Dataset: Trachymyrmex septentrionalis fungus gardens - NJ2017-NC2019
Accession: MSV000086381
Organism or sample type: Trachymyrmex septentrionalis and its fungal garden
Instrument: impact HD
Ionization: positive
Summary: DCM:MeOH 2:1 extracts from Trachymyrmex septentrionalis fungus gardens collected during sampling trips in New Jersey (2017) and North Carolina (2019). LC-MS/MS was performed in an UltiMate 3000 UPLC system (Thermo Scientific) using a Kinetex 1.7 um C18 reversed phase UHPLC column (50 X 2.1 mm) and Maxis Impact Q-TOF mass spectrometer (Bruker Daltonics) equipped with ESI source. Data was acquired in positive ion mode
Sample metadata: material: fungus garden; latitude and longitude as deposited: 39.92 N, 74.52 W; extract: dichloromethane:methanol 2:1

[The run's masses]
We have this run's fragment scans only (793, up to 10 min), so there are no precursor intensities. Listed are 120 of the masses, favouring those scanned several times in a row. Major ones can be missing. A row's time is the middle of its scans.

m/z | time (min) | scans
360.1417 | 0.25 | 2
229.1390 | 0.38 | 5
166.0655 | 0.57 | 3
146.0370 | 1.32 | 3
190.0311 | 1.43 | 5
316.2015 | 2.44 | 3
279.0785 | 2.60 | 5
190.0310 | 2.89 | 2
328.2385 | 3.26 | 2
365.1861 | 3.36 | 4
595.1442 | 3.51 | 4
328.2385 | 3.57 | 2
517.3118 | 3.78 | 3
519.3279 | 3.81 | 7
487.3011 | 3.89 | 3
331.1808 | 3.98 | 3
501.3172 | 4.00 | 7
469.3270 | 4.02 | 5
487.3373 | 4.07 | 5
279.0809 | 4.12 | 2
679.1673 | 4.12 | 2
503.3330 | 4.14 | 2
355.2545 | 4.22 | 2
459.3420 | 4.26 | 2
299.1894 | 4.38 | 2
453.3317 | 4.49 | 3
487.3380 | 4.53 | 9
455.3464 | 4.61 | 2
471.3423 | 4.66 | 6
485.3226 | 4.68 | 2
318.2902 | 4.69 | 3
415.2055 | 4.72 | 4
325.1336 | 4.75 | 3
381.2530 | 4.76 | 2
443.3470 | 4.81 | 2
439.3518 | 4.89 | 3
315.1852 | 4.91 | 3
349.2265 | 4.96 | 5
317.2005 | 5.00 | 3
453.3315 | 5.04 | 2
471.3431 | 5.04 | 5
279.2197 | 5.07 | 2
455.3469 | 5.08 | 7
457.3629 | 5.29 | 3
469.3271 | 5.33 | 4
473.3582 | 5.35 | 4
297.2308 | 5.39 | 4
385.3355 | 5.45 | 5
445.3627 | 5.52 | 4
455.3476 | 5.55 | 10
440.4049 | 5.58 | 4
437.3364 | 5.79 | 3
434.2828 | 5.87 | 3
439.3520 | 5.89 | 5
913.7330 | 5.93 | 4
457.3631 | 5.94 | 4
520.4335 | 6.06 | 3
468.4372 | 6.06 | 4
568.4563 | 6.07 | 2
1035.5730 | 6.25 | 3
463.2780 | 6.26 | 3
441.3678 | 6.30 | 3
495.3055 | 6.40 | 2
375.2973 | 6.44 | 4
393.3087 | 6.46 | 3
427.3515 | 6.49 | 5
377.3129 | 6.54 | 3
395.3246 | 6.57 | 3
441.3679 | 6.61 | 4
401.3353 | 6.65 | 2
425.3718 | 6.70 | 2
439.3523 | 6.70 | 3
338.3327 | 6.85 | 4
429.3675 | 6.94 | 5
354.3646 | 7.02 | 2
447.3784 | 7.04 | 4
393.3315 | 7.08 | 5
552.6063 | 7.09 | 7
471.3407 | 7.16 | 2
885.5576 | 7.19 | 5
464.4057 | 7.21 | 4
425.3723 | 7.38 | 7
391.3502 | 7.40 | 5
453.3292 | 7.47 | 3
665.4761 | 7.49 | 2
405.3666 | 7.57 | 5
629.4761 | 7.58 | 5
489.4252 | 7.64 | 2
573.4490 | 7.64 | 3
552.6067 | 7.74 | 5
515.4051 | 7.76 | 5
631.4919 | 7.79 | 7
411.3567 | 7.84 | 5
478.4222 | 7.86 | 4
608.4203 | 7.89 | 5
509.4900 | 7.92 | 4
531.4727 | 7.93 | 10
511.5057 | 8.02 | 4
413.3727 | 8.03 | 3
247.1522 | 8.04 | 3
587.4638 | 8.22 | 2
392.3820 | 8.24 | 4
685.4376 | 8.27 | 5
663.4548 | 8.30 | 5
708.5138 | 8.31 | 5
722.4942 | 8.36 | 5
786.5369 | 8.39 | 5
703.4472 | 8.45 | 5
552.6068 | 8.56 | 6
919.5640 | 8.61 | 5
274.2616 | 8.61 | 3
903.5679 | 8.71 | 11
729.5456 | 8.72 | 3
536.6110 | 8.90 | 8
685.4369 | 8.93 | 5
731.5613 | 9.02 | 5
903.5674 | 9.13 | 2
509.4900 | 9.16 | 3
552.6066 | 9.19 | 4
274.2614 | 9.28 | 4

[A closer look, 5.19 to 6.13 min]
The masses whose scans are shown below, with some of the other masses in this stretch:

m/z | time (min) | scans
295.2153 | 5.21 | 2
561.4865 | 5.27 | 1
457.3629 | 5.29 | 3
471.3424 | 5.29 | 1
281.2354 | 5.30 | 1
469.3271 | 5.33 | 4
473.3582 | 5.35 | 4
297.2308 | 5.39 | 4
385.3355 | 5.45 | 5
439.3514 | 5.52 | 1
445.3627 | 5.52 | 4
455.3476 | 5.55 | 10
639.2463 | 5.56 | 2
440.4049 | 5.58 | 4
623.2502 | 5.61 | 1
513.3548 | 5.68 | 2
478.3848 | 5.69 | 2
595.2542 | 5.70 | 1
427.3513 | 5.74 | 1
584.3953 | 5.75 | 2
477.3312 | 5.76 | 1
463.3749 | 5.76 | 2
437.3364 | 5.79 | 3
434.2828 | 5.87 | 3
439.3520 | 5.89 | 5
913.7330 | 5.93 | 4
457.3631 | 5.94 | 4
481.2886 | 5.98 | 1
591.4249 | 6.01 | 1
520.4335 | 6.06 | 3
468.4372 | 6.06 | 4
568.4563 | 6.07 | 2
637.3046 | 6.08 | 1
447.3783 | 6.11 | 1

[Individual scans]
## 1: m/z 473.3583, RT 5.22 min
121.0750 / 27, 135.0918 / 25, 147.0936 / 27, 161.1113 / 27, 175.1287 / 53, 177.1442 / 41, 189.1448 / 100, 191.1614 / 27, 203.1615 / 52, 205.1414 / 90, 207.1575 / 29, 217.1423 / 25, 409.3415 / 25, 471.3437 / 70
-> Neutral losses: CH2O2 + H2O to 409.3415. By mass alone: 135.0918 C8H11N2+.

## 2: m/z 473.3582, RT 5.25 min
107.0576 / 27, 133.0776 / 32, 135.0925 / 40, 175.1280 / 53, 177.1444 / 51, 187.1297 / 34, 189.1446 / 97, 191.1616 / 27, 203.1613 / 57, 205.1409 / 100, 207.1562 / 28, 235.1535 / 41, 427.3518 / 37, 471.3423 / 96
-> Neutral losses: CH2O2 to 427.3518.

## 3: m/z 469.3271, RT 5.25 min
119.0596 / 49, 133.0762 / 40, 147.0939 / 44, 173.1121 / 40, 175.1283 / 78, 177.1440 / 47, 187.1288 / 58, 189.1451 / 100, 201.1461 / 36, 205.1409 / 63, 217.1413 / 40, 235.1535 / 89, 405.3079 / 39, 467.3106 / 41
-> Unknown.

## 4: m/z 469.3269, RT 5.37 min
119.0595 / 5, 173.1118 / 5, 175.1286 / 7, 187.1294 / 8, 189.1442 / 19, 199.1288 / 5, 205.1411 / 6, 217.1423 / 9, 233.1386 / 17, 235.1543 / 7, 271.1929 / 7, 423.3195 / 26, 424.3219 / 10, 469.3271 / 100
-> Neutral losses: CH2O2 to 423.3195.

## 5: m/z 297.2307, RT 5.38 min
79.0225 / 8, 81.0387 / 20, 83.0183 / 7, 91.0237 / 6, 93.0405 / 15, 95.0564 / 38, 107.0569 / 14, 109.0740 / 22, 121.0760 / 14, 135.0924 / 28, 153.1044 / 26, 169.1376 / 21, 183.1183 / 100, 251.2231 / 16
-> By mass alone: 121.0760 C7H9N2+.

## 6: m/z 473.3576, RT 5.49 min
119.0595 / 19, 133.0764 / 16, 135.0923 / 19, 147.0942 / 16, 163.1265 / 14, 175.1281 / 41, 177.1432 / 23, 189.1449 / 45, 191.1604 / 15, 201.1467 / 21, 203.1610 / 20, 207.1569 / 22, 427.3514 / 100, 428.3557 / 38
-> Neutral losses: CH2O2 to 427.3514.

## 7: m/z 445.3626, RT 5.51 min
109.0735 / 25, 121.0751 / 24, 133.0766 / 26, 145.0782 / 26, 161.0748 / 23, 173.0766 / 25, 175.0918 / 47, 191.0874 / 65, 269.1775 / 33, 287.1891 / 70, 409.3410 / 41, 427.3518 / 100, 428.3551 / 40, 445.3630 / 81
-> Neutral losses: H2O to 427.3518, 2 H2O to 409.3410.

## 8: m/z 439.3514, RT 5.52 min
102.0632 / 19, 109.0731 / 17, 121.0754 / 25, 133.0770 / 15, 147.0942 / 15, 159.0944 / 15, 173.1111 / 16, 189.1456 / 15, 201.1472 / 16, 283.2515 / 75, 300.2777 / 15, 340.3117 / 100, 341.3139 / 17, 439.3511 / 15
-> No confident match or formula.

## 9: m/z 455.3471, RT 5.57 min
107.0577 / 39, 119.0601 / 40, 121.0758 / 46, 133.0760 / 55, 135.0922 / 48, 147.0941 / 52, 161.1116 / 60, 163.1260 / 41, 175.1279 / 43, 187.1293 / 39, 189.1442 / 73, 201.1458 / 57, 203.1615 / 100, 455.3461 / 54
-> By mass alone: 121.0758 C7H9N2+, 119.0601 C7H7N2+.

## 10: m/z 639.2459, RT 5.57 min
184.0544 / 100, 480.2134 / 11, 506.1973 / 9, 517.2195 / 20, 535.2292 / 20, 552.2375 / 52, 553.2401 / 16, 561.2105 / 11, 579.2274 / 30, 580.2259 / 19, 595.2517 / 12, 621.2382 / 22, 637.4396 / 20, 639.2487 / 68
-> C35H35N4O8+; most likely C35H34N4O8 as [M+H]+. No structure assigned.

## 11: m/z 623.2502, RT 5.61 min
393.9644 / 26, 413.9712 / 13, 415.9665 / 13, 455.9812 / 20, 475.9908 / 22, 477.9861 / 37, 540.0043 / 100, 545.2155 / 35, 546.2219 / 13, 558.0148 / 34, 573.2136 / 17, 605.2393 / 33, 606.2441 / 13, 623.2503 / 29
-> Best ion formula, uncertain: C35H35N4O7+. This scan alone may not settle the call.

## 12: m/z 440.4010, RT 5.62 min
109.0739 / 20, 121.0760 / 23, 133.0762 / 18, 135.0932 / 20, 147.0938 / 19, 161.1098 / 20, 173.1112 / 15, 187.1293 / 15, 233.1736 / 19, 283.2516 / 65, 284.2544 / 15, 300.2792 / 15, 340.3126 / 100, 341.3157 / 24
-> By mass alone: 121.0760 C7H9N2+.

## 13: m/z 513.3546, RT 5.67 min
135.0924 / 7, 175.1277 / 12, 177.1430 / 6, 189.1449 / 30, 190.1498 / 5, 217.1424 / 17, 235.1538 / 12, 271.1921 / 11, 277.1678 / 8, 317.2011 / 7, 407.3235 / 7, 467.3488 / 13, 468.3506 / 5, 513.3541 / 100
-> Neutral losses: CH2O2 to 467.3488.

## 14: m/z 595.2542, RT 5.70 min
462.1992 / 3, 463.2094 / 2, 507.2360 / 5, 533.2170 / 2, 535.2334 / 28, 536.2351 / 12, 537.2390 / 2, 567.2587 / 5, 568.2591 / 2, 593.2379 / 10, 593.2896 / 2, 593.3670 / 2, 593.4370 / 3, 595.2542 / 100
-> Best ion formula, uncertain: C31H40NaO10+. This scan alone may not settle the call. Estimated probability 0.83.
Assigned peaks: 463.2094 C26H32NaO6+; 507.2360 C28H36NaO7+ (C3H4O3 lost); 535.2334 C31H35O8+; 595.2542 C31H40NaO10+ (precursor)

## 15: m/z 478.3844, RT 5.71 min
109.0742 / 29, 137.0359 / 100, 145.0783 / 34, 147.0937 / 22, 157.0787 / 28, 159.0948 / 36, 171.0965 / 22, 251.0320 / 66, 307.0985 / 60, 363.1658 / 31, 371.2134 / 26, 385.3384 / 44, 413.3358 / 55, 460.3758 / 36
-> Unassigned.

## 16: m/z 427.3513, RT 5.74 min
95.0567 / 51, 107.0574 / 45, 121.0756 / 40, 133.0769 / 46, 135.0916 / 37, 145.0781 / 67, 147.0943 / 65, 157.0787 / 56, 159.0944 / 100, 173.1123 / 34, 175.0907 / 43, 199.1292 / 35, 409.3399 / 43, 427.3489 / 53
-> Neutral losses: H2O to 409.3399. By mass alone: 135.0916 C8H11N2+, 121.0756 C7H9N2+.

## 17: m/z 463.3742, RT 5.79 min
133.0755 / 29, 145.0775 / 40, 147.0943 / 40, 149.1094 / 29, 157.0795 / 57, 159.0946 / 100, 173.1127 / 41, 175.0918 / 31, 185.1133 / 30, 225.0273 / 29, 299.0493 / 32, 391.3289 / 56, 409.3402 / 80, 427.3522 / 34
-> Neutral losses: 2 H2O to 427.3522.

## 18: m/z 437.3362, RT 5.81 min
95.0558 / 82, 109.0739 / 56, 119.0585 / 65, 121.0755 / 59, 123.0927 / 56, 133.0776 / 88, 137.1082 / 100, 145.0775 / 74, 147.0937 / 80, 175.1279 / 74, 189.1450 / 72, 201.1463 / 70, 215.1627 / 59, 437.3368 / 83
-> No confident match or formula.

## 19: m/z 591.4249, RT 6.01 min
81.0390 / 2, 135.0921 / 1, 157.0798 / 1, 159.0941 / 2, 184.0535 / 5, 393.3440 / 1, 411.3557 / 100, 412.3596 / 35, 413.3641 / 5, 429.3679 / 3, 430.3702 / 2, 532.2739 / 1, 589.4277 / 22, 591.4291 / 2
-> Best ion formula, uncertain: C35H59O7+. This scan alone may not settle the call. Much of the strong signal is not assigned to this ion.

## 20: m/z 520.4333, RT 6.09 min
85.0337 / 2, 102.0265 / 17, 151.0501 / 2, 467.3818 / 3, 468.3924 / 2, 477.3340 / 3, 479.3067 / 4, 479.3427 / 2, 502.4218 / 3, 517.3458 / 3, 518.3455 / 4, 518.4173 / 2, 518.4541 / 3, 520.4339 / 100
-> Neutral losses: H2O to 502.4218.

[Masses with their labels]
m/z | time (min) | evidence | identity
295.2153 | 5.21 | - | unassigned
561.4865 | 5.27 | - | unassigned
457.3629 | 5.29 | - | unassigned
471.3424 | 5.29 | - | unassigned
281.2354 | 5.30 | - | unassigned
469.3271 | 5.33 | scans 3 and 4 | unassigned
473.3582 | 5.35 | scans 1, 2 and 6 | unassigned
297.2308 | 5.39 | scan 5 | unassigned
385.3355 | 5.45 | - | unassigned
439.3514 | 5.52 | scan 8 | unassigned
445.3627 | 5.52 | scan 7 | unassigned
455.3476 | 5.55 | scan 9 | unassigned
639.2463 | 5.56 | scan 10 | probably C35H34N4O8 [M+H]+
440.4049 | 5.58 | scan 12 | unassigned
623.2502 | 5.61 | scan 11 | tentatively C35H35N4O7+
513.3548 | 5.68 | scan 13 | unassigned
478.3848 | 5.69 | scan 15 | unassigned
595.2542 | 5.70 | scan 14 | tentatively C31H40NaO10+
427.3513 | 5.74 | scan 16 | unassigned
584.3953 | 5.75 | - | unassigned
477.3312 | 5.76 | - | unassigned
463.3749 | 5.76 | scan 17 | unassigned
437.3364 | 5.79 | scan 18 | unassigned
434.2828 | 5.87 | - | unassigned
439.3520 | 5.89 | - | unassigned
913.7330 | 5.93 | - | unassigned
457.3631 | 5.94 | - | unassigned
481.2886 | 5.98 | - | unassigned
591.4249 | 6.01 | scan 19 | tentatively C35H59O7+ (the spectrum may be mixed)
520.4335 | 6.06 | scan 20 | unassigned
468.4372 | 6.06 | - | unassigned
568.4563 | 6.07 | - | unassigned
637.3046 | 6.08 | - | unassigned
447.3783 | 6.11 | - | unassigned